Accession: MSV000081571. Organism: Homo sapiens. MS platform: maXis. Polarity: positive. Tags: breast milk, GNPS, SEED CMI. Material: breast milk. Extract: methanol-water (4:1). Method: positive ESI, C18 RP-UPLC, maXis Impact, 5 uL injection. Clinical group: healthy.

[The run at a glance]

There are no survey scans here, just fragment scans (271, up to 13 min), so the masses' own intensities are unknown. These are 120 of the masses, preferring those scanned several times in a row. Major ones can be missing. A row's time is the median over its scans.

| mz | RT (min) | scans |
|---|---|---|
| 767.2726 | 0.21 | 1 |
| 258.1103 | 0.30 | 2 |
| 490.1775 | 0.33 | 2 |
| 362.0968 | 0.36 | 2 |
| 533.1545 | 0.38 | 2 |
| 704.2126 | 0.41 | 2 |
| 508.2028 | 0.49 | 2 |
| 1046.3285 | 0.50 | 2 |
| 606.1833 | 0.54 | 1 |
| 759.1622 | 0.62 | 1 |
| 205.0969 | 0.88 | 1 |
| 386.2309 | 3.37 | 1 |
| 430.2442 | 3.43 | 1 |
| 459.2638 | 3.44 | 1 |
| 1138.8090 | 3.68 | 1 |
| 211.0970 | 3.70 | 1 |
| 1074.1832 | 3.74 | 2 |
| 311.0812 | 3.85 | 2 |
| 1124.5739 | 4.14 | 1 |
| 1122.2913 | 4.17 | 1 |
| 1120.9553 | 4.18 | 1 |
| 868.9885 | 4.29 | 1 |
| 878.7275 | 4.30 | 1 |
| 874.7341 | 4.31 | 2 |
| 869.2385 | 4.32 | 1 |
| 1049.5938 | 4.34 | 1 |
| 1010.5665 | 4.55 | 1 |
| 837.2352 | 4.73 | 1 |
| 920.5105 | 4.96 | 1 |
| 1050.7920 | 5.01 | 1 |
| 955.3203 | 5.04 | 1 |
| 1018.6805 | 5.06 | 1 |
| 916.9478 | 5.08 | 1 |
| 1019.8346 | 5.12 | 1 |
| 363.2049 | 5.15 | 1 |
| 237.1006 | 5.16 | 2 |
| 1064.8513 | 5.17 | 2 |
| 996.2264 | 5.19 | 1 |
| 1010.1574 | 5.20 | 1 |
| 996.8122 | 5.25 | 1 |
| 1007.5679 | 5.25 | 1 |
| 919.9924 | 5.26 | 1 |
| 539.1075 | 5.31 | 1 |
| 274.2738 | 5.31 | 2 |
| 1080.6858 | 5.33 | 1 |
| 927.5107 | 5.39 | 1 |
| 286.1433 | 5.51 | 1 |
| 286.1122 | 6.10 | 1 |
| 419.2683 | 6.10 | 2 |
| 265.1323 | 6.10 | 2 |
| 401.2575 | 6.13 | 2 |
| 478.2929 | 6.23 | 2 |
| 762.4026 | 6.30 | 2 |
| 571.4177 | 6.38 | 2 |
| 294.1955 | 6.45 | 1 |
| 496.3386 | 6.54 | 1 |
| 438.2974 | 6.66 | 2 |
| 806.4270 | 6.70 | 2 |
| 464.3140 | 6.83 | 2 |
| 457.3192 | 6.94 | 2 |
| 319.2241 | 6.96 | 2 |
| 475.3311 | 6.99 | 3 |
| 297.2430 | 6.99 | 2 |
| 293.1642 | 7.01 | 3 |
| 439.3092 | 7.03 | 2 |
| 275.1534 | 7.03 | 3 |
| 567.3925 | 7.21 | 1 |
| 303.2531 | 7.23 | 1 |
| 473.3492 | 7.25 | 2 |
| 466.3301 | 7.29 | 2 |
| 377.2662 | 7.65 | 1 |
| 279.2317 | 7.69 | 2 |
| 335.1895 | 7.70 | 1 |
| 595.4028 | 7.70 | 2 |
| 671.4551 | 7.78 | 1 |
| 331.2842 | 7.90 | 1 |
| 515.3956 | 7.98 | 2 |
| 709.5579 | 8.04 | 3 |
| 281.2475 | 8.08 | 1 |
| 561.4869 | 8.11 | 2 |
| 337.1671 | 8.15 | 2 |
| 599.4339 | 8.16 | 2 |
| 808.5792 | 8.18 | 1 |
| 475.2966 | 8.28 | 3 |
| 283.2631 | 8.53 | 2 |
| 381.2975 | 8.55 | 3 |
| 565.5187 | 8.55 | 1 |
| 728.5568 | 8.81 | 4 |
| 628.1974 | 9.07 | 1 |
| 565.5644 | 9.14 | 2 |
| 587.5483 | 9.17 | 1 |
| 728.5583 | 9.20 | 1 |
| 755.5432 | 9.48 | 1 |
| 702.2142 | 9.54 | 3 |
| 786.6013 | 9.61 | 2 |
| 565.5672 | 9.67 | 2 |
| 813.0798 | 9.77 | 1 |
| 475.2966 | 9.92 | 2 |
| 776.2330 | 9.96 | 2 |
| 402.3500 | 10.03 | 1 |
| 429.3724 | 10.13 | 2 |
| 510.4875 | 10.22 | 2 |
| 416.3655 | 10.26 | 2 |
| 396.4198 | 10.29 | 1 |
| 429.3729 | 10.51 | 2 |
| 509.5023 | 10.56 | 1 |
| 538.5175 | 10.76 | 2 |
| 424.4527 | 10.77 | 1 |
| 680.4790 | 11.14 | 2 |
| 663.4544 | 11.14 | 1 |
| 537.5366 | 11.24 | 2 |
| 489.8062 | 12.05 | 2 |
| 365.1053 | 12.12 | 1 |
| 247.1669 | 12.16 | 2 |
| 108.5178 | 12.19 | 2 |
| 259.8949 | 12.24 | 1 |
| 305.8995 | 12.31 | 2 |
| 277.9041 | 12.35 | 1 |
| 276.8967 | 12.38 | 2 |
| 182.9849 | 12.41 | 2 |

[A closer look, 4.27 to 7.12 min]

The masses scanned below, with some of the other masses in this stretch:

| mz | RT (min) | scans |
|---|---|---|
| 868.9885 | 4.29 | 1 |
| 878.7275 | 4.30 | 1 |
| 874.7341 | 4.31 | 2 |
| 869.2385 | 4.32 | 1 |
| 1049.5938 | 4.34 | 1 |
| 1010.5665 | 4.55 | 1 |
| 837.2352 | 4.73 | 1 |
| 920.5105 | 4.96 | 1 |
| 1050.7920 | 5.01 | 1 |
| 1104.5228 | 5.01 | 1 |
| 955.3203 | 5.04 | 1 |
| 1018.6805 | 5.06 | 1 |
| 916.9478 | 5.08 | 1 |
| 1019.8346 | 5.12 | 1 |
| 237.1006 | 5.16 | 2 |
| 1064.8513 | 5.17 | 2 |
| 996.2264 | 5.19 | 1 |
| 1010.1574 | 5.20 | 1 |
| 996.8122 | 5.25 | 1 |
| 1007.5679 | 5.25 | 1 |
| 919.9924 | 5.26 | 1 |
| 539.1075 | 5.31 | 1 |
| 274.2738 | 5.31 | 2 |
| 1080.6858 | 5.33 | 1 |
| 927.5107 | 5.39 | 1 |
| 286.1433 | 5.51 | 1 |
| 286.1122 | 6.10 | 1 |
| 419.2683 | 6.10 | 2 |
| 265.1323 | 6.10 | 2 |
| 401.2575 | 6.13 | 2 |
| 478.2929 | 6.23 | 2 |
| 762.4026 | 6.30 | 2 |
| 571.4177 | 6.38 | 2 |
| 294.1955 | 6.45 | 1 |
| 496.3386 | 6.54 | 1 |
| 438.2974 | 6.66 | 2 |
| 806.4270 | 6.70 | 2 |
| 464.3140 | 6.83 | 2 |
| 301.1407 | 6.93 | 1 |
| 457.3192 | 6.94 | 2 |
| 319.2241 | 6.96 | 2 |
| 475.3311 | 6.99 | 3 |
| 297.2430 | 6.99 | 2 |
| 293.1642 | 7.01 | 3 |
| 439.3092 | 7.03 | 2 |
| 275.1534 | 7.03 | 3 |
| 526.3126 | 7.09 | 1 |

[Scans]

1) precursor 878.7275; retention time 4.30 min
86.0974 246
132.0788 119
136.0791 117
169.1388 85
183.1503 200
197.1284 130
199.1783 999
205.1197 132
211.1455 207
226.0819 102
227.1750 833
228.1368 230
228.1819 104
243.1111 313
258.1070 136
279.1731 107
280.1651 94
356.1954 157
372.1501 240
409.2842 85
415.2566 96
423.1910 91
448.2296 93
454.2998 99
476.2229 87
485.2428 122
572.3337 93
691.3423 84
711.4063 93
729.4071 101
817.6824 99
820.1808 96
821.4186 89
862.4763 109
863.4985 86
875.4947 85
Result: Tentative composition C56H96NO6+. A better scan would help confirm this. Much of the strong signal is not assigned to this ion.

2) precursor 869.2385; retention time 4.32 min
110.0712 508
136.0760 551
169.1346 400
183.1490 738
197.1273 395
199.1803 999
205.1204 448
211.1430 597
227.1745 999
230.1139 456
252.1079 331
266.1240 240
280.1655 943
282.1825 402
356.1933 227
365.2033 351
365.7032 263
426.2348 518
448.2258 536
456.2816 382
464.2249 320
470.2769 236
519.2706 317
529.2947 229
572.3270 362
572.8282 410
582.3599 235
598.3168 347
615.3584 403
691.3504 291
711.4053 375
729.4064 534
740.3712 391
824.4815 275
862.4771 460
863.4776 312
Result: Low-mass fragments fit 169.1346 C9H17N2O+, 136.0760 C8H10NO+, 110.0712 C5H8N3+.

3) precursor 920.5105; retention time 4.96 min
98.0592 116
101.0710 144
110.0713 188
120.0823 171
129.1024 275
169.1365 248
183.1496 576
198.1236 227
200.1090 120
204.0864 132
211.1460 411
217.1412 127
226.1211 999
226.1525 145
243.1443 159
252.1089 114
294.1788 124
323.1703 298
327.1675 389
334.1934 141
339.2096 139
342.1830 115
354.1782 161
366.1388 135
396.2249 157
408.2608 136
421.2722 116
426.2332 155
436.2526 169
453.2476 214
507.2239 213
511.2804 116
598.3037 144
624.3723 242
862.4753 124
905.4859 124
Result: Tentative composition C51H67N8O8+. What was isolated is the M+1 isotope of that ion.

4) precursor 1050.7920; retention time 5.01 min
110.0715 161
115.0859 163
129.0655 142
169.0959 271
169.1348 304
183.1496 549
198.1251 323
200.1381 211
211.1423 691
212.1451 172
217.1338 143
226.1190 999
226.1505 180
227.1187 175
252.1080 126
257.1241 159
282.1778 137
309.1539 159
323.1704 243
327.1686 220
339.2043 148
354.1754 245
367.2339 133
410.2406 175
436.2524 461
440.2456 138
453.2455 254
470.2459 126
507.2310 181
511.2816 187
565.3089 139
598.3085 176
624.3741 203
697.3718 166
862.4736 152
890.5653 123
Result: Low-mass fragments fit 129.0655 C5H9N2O2+, 115.0859 C5H11N2O+.

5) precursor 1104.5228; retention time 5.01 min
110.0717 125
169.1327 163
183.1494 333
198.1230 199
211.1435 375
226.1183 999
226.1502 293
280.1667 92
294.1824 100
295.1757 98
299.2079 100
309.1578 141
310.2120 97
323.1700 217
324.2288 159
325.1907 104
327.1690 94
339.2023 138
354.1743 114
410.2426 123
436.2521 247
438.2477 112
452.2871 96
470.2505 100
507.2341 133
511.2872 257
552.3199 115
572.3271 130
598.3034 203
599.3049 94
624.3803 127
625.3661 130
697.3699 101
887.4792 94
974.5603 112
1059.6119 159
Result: Not annotated.

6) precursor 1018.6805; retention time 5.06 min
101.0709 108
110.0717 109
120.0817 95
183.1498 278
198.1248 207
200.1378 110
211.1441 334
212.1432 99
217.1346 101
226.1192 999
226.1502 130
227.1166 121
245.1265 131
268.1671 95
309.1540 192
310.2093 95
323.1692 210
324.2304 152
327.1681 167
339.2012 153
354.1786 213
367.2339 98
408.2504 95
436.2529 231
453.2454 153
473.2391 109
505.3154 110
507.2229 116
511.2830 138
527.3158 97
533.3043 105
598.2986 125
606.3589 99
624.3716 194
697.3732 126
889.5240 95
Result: Low-mass fragments fit 120.0817 C8H10N+, 101.0709 C4H9N2O+.

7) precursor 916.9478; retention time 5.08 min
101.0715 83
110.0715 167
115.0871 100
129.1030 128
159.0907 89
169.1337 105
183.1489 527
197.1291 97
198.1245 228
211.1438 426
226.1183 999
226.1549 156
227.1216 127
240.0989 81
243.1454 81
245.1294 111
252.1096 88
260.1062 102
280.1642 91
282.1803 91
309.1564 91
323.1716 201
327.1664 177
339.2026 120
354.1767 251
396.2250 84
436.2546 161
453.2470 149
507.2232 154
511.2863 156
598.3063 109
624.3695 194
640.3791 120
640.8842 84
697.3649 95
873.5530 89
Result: Low-mass fragments fit 129.1030 C6H13N2O+, 115.0871 C5H11N2O+, 101.0715 C4H9N2O+.

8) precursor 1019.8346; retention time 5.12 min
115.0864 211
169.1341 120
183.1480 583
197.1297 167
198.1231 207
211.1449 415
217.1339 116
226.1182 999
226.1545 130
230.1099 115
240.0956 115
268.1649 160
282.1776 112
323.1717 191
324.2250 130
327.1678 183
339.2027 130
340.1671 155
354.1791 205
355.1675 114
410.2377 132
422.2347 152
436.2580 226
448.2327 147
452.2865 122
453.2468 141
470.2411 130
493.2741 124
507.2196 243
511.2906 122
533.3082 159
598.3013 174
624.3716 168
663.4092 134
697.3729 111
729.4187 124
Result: Low-mass fragments fit 169.1341 C9H17N2O+, 115.0864 C5H11N2O+.

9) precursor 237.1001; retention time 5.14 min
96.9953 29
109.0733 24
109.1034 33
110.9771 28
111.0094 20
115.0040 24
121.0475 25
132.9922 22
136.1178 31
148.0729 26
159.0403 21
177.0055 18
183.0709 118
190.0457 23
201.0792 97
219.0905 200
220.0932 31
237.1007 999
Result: Mass differences fit H2O to 219.0905, 2 H2O to 201.0792.

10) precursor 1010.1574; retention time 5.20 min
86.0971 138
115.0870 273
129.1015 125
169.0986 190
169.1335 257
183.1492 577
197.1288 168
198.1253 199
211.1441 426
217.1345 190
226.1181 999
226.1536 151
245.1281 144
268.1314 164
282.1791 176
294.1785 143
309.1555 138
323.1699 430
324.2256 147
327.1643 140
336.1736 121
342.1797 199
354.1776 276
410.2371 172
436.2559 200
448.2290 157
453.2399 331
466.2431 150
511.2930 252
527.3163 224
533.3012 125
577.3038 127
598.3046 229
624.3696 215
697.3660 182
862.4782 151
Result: Low-mass fragments fit 115.0870 C5H11N2O+, 86.0971 C5H12N+.

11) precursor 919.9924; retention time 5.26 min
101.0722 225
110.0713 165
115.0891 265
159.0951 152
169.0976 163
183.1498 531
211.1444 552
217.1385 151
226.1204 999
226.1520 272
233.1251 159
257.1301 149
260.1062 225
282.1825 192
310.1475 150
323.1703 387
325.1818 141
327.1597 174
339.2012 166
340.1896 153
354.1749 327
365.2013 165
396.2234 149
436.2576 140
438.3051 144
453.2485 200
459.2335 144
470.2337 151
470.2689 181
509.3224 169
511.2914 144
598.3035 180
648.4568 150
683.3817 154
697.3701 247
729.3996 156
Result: Low-mass fragments fit 110.0713 C5H8N3+.

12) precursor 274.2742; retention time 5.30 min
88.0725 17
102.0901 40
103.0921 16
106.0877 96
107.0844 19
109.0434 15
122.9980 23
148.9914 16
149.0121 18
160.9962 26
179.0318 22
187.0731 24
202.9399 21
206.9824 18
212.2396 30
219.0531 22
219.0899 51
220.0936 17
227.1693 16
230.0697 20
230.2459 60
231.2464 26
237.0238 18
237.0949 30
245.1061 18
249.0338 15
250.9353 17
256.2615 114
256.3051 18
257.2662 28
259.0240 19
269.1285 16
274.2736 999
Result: Tentative composition C16H36NO2+.

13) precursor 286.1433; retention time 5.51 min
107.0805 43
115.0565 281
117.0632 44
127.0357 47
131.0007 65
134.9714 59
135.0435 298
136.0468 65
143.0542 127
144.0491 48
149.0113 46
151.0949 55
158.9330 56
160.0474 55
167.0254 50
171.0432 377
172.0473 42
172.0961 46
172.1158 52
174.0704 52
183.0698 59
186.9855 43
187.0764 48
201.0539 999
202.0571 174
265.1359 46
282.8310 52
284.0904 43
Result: Composition C17H20NO3+; not identified further. A better scan would help confirm this.
Peak assignments: 201.0539 C12H9O3+ loss of C5H11N; 187.0764 C12H11O2+ loss of C5H9NO; 172.0961 C8H14NO3+ loss of C9H6; 135.0435 C8H7O2+ loss of C9H13NO

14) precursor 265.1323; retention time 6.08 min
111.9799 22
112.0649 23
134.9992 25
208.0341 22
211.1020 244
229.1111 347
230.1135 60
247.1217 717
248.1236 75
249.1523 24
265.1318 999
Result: Mass differences fit H2O to 247.1217, 2 H2O to 229.1111, 3 H2O to 211.1020.

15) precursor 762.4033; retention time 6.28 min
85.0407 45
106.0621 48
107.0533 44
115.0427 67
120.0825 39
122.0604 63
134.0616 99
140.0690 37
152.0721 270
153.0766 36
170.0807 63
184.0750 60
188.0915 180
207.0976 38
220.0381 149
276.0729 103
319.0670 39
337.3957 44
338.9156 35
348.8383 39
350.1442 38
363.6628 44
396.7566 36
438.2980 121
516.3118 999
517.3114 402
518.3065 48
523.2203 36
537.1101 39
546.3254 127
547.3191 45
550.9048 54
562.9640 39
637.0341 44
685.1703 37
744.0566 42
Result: Mass differences fit C12H20O10 to 438.2980. Low-mass fragments fit 122.0604 C7H8NO+.

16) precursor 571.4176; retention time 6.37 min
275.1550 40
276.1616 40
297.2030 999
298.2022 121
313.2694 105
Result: Composition C30H60NaO8+; not identified further. A better scan would help confirm this.
Peak assignments: 297.2030 C15H30NaO4+

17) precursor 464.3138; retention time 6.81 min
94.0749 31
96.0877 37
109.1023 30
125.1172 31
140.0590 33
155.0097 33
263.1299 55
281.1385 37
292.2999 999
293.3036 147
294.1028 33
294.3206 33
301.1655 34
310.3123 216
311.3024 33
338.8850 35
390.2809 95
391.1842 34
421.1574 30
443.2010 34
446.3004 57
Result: Tentatively the lipid LPE O-18:2 (C23H46NO6P, [M+H]+). A better scan would help confirm this.
Peak assignments: 310.3123 C20H40NO+ loss of C3H7O5P; 292.2999 C20H38N+ loss of C3H9O6P

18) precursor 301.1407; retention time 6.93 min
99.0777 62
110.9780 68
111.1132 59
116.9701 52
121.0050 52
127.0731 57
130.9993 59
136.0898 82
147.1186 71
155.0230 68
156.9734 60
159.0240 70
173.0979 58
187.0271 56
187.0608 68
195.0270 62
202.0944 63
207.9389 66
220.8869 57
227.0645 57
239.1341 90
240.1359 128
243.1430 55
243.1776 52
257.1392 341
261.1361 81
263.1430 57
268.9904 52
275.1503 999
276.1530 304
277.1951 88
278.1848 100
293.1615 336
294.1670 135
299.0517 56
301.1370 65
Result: Composition C16H22NaO4+; not identified further. Another ion of the same compound would help confirm this. Much of the strong signal is not assigned to this ion.

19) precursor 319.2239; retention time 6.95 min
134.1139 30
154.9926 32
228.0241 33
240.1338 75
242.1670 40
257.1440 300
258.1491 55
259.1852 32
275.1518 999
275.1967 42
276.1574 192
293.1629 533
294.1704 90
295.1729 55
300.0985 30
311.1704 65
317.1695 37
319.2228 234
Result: Composition C18H32NaO3+; not identified further. Another ion of the same compound would help confirm this. Much of the strong signal is not assigned to this ion.

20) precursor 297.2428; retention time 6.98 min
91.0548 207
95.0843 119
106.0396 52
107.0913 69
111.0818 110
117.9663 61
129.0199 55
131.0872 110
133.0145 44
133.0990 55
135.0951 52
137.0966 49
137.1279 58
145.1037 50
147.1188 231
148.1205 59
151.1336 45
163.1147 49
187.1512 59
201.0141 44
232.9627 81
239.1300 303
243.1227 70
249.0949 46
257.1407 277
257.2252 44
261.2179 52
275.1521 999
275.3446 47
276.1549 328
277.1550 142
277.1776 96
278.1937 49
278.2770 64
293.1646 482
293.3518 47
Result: Tentative composition C18H33O3+. Much of the strong signal is not assigned to this ion.

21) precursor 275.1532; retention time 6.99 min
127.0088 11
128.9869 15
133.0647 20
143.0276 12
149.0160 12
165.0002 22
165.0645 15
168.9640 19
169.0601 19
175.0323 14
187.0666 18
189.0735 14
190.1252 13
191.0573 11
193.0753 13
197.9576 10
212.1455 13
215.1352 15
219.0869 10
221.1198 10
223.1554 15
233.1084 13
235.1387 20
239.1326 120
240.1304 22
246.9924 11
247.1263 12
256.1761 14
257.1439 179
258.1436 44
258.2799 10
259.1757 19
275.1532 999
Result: Mass differences fit H2O to 257.1439, 2 H2O to 239.1326.

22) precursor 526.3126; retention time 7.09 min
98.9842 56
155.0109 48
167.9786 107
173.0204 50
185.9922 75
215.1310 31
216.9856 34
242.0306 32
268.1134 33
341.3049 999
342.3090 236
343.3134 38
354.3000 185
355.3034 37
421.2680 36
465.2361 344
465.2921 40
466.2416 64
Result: Probably LPS 18:0, C24H48NO9P, as [M+H]+.
Peak assignments: 354.3000 C21H40NO3+ loss of C3H9O6P; 341.3049 C21H41O3+ loss of C3H8NO6P; 173.0204 C3H10O6P+; 155.0109 C3H8O5P+; 98.9842 H4O4P+

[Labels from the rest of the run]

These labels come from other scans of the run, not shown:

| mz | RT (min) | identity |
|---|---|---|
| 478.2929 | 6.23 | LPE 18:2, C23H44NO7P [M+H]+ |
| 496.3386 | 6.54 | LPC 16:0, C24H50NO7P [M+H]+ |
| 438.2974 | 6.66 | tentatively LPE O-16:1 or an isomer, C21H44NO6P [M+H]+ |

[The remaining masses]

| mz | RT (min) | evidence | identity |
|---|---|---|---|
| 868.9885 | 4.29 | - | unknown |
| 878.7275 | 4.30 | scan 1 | tentatively C56H96NO6+ (the spectrum may be mixed) |
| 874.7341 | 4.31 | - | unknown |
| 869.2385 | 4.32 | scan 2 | unknown |
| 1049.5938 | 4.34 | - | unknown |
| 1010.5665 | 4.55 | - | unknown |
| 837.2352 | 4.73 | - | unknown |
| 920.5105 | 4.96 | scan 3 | perhaps an isotope peak of C51H67N8O8+ |
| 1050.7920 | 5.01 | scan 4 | unknown |
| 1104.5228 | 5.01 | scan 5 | unknown |
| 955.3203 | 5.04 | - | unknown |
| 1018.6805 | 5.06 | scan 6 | unknown |
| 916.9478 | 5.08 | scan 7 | unknown |
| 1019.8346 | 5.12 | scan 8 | unknown |
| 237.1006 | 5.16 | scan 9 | unknown |
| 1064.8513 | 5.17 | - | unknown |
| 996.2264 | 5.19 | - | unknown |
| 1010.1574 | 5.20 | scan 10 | unknown |
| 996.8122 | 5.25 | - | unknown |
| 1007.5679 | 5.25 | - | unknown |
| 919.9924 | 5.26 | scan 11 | unknown |
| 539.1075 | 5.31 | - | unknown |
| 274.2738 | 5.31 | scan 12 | tentatively C16H36NO2+ |
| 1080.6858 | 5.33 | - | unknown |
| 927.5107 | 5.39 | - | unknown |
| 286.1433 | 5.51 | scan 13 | probably C17H20NO3+ |
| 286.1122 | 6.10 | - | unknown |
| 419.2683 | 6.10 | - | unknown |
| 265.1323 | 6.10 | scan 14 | unknown |
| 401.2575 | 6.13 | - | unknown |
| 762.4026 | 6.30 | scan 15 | unknown |
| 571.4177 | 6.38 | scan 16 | probably C30H60NaO8+ |
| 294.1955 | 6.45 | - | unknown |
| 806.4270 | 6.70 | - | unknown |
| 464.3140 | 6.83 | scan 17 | tentatively LPE O-18:2, C23H46NO6P [M+H]+ |
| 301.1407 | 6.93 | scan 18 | probably C16H22NaO4+ (the spectrum may be mixed) |
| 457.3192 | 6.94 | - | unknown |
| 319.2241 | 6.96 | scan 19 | probably C18H32NaO3+ (the spectrum may be mixed) |
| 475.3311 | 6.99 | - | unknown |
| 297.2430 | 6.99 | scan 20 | tentatively C18H33O3+ (the spectrum may be mixed) |
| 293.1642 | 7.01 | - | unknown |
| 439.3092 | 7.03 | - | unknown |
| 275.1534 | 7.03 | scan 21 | unknown |
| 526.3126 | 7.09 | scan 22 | likely LPS 18:0, C24H48NO9P [M+H]+ |